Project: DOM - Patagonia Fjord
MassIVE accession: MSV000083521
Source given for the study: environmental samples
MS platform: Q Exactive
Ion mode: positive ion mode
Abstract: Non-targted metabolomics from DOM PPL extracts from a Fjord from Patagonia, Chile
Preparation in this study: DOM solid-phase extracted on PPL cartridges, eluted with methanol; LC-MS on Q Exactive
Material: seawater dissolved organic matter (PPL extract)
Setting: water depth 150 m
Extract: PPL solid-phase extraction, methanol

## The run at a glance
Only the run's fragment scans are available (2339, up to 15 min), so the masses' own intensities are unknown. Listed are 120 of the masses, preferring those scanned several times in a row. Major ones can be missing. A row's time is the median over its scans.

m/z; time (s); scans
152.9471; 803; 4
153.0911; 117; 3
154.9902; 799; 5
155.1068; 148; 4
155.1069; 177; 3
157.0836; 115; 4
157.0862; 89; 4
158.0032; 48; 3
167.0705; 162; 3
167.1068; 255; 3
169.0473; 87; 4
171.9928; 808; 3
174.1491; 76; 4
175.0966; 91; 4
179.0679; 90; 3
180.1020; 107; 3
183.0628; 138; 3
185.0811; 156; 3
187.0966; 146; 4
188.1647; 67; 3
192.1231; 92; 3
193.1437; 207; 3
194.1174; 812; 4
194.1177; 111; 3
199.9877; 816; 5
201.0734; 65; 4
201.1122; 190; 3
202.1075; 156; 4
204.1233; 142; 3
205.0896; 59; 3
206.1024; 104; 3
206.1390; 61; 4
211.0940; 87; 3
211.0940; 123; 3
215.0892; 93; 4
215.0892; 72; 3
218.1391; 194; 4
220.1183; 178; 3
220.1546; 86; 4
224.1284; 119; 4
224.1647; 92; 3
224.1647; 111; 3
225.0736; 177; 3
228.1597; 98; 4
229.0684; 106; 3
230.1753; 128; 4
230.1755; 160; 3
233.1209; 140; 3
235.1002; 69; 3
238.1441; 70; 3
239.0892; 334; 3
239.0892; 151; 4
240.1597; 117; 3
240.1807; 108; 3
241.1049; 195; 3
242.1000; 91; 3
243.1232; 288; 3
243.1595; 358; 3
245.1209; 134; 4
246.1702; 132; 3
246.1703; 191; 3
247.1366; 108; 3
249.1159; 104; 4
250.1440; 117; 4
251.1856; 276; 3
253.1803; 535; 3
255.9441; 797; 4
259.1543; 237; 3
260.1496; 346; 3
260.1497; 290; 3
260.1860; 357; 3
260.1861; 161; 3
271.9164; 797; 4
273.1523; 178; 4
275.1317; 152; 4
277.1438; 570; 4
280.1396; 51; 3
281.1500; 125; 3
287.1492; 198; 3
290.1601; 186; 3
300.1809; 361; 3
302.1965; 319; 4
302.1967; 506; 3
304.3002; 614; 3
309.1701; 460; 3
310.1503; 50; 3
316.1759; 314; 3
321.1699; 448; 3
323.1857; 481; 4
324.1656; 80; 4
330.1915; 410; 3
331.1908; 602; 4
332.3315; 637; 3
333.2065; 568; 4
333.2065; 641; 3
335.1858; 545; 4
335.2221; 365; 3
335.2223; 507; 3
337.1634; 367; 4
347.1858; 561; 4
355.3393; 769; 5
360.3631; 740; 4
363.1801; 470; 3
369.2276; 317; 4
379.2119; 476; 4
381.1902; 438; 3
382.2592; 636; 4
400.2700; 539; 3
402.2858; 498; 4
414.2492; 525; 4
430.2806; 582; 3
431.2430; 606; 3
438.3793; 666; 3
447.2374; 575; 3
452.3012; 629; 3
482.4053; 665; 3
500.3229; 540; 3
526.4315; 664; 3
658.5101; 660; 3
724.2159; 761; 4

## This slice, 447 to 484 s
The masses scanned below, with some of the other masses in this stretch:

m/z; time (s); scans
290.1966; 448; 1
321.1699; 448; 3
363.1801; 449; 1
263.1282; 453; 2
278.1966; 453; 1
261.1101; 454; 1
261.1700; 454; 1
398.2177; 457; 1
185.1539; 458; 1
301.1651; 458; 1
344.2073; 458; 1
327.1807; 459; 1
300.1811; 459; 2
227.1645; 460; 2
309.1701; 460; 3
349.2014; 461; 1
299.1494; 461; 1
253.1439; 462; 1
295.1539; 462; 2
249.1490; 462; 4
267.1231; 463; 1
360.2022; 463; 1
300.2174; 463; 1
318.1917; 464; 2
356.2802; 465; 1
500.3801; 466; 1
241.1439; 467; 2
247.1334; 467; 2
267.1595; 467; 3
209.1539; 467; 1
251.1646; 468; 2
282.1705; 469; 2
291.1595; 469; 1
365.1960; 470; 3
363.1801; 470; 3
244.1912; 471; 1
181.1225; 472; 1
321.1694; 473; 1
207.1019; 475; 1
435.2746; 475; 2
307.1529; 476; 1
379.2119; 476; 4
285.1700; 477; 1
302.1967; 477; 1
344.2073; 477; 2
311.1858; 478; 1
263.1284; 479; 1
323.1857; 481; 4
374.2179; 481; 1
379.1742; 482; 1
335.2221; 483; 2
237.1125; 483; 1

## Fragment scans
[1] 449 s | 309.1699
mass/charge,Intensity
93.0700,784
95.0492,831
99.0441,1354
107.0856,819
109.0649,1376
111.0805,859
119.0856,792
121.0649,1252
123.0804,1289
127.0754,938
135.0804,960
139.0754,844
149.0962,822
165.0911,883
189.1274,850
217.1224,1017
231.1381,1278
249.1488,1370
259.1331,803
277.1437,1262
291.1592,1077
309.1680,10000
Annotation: Composition C17H25O5+; not identified further.

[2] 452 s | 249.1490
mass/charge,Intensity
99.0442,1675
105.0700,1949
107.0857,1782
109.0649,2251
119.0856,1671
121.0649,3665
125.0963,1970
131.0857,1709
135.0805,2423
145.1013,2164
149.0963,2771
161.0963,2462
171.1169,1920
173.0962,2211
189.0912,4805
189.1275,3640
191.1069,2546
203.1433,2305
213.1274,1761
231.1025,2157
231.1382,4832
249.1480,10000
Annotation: Peaks explained: 231.1382 C15H19O2+, 189.0912 C12H13O2+. Composition C15H21O3+; not identified further.

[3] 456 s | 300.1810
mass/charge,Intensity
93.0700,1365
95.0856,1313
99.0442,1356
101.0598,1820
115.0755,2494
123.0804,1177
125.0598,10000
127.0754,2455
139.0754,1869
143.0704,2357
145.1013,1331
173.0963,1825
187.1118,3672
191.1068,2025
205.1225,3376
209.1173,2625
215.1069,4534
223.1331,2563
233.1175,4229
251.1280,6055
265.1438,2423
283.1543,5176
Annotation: C15H26NO5+; most likely C15H22O5 as [M+NH4]+. No structure assigned.

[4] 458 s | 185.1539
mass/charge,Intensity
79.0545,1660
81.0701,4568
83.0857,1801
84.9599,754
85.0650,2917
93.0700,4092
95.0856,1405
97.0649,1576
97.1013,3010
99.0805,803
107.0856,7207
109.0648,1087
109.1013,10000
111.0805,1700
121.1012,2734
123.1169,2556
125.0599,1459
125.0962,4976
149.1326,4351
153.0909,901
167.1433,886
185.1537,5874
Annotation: C11H21O2+; most likely C11H20O2 as [M+H]+. No structure assigned.

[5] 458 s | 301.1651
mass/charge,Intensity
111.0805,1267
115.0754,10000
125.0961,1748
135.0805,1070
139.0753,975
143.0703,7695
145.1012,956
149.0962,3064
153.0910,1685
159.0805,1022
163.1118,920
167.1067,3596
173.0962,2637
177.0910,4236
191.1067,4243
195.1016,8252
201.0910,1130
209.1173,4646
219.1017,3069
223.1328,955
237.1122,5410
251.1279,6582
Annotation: Composition C15H25O6+; not identified further.

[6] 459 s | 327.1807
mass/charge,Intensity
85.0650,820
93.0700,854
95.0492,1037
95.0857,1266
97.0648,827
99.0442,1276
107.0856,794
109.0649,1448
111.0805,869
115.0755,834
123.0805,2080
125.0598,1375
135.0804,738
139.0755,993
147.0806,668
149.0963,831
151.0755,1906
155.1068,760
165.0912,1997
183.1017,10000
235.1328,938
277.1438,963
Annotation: Composition C17H27O6+; not identified further.

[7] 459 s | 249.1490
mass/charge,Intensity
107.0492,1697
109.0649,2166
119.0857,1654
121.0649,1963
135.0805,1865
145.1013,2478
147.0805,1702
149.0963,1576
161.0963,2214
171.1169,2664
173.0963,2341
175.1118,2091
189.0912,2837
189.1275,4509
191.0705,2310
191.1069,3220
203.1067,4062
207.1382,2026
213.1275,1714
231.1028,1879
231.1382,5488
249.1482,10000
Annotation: Composition C15H21O3+; not identified further.

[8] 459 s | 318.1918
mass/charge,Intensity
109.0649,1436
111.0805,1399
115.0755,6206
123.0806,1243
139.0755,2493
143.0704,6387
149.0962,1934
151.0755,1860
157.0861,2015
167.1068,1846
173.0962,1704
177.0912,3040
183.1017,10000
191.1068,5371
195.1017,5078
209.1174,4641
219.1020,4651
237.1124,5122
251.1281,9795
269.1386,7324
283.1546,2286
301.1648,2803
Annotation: Composition C15H28NO6+; not identified further.

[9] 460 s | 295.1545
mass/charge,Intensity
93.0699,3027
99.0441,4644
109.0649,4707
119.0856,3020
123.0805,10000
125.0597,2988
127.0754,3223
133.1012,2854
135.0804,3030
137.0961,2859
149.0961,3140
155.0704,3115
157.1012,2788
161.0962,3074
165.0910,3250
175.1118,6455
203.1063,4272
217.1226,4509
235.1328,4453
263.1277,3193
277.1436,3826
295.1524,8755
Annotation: Composition C16H23O5+; not identified further.

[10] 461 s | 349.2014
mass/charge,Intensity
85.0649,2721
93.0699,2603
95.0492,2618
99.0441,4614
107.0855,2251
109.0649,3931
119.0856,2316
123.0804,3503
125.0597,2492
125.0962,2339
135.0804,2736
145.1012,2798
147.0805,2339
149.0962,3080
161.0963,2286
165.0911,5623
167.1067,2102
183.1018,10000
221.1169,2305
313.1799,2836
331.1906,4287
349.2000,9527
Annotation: Composition C20H29O5+; not identified further.

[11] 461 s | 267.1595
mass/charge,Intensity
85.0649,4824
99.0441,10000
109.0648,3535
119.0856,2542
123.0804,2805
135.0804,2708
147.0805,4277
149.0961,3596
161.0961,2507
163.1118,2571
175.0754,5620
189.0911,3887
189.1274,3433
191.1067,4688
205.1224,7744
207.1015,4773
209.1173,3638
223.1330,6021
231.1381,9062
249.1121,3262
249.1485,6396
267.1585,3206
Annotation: Fragment formulas: 231.1381 C15H19O2+, 205.1224 C13H17O2+, 99.0441 C5H7O2+. Composition C15H23O4+; not identified further.

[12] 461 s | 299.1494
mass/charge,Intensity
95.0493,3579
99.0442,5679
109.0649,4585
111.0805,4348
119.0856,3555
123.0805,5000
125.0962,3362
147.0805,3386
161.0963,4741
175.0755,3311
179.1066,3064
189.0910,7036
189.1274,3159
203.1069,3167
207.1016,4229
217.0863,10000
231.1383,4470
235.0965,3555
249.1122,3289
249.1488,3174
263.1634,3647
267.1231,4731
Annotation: Neutral losses: CH4O to 267.1231, C6H12O6 to 119.0856. Ion formula probably C15H23O6+.

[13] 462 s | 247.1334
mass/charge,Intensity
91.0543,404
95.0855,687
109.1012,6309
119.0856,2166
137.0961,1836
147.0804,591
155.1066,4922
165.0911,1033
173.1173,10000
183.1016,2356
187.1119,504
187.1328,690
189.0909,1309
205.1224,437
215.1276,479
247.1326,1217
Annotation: Composition C15H19O3+; not identified further.

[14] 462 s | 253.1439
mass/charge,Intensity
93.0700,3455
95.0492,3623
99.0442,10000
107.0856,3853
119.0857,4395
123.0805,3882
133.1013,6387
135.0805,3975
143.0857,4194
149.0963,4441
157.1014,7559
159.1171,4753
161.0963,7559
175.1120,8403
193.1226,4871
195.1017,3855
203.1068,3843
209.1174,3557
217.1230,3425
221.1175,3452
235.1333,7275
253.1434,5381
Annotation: Composition C14H21O4+; not identified further.

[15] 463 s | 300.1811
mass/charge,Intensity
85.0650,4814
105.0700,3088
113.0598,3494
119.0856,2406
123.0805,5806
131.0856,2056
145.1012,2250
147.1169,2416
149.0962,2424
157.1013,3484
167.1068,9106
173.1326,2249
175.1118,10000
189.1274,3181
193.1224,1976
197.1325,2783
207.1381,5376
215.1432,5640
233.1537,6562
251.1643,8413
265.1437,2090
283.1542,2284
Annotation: Ion formula probably C15H26NO5+.

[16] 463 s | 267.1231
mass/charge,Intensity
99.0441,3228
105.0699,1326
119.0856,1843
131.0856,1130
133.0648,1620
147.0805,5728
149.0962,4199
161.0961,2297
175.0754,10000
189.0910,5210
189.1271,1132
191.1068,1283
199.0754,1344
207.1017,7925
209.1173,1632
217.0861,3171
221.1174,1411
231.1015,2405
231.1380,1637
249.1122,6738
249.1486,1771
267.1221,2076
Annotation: Fragment formulas: 249.1122 C14H17O4+, 207.1017 C12H15O3+, 175.0754 C11H11O2+, 147.0805 C10H11O+. Composition C14H19O5+; not identified further.

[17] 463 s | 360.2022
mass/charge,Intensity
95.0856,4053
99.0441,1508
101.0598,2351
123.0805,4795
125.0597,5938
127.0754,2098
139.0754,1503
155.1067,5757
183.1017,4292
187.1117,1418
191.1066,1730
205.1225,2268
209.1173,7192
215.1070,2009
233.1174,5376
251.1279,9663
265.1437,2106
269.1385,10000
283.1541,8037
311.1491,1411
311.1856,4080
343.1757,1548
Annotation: C17H30NO7+; most likely C17H26O7 as [M+NH4]+. No structure assigned.

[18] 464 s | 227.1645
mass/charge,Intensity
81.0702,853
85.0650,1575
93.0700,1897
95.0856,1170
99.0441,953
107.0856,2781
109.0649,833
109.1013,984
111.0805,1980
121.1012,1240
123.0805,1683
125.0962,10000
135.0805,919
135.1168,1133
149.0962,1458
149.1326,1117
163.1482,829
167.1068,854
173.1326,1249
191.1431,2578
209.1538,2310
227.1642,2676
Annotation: Fragments: 209.1538 C13H21O2+, 191.1431 C13H19O+, 125.0962 C8H13O+, 107.0856 C8H11+. Composition C13H23O3+; not identified further.

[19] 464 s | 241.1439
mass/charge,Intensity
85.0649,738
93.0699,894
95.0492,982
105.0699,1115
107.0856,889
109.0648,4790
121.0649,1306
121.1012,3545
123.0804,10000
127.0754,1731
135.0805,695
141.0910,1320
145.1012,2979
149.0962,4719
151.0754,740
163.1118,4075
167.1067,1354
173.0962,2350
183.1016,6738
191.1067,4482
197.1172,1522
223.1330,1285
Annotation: Peaks explained: 191.1067 C12H15O2+, 183.1016 C10H15O3+, 173.0962 C12H13O+, 163.1118 C11H15O+, 127.0754 C7H11O2+, 109.0648 C7H9O+. Composition C13H21O4+; not identified further.

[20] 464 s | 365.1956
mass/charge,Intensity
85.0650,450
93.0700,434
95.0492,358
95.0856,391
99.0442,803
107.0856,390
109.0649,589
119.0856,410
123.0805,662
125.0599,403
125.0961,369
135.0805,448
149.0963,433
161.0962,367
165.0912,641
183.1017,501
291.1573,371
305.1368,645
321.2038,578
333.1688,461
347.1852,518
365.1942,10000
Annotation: Peaks explained: 347.1852 C20H27O5+, 183.1017 C10H15O3+, 109.0649 C7H9O+, 99.0442 C5H7O2+. Composition C20H29O6+; not identified further.

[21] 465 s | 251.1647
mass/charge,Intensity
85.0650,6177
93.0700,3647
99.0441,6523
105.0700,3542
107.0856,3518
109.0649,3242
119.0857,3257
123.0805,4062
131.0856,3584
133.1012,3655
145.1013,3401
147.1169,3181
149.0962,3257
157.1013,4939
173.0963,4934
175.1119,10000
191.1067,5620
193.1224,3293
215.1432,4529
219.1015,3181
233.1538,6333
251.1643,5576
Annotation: Composition C15H23O3+; not identified further.

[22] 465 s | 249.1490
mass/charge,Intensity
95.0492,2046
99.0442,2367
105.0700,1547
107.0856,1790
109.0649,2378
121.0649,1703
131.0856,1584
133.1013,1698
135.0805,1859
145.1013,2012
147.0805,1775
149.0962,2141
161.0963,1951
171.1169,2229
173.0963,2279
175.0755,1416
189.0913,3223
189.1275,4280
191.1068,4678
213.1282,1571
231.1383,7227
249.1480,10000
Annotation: Composition C15H21O3+; not identified further.

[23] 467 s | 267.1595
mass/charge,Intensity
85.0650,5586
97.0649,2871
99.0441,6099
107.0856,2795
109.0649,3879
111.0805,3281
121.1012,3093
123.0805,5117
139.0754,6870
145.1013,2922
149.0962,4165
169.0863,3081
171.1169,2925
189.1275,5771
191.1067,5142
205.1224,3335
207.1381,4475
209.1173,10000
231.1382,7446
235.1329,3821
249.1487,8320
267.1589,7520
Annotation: Fragment formulas: 249.1487 C15H21O3+, 231.1382 C15H19O2+, 209.1173 C12H17O3+, 139.0754 C8H11O2+. Composition C15H23O4+; not identified further.

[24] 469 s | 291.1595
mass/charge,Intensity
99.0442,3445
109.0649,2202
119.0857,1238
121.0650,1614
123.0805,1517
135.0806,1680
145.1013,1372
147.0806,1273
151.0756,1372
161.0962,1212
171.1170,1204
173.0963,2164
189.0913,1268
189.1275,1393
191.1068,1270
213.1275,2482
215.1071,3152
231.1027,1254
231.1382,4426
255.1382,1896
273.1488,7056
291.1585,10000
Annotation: Composition C17H23O4+; not identified further.

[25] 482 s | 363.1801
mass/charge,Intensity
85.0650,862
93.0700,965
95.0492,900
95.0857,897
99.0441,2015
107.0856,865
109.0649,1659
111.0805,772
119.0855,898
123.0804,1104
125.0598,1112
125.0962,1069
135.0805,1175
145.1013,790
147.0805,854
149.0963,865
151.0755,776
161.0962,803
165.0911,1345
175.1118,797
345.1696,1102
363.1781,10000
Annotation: Ion formula probably C20H27O6+.

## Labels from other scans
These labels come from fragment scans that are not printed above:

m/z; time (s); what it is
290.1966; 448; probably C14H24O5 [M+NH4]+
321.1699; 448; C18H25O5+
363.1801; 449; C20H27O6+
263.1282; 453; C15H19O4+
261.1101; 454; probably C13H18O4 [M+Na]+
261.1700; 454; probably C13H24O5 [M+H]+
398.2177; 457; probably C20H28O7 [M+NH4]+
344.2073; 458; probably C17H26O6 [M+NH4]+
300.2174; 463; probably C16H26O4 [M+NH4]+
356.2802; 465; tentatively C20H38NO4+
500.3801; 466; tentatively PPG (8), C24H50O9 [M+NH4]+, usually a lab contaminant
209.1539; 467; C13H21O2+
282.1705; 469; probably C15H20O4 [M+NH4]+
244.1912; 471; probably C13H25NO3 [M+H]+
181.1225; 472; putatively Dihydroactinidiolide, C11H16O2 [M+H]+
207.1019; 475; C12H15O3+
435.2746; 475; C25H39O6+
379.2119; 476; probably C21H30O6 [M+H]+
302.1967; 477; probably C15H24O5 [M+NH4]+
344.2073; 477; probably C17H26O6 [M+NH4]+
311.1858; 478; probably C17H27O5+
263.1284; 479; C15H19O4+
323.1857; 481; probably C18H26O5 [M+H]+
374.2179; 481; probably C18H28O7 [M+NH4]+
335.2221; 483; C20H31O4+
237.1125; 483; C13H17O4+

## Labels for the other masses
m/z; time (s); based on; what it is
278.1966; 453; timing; probably [M+NH4]+ of the molecule that gives 261.1700 (C13H24O5)
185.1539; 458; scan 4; probably C11H20O2 [M+H]+
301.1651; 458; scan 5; C15H25O6+
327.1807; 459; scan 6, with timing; probably [M+H]+ of the molecule that gives 344.2073 (C17H26O6)
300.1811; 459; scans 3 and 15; probably C15H22O5 [M+NH4]+
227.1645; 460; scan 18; C13H23O3+
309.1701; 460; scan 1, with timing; probably [M+H-H2O]+ of the molecule that gives 344.2073 (C17H26O6)
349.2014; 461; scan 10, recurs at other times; C20H29O5+ (perhaps background, or a peak's tail)
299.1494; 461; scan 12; tentatively C15H23O6+
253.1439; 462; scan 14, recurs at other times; C14H21O4+ (perhaps background, or a peak's tail)
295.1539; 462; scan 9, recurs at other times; C16H23O5+ (perhaps background, or a peak's tail)
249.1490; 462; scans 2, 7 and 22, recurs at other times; C15H21O3+ (perhaps background, or a peak's tail)
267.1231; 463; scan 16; C14H19O5+
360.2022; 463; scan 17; probably C17H26O7 [M+NH4]+
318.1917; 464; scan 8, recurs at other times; C15H28NO6+ (perhaps background, or a peak's tail)
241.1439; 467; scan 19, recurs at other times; C13H21O4+ (perhaps background, or a peak's tail)
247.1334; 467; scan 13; C15H19O3+
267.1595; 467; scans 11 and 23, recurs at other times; C15H23O4+ (perhaps background, or a peak's tail)
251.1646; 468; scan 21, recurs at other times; C15H23O3+ (perhaps background, or a peak's tail)
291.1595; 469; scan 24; C17H23O4+
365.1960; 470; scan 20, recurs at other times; C20H29O6+ (perhaps background, or a peak's tail)
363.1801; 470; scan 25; tentatively C20H27O6+
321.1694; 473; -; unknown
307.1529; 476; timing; probably [M+Na]+ of the molecule that gives 302.1967 (C15H24O5)
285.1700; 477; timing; probably [M+H]+ of the molecule that gives 302.1967 (C15H24O5)
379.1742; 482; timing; probably [M+Na]+ of the molecule that gives 374.2179 (C18H28O7)

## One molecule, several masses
- At 454 s, 2 masses probably come from one molecule, C13H24O5: 261.1700 [M+H]+ and 278.1966 [M+NH4]+.
- At 458 s, 3 masses probably come from one molecule, C17H26O6: 344.2073 [M+NH4]+, 327.1807 [M+H]+ and 309.1701 [M+H-H2O]+.
- At 477 s, 3 masses probably come from one molecule, C15H24O5: 302.1967 [M+NH4]+, 285.1700 [M+H]+ and 307.1529 [M+Na]+.
- At 481 s, 2 masses probably come from one molecule, C18H28O7: 374.2179 [M+NH4]+ and 379.1742 [M+Na]+.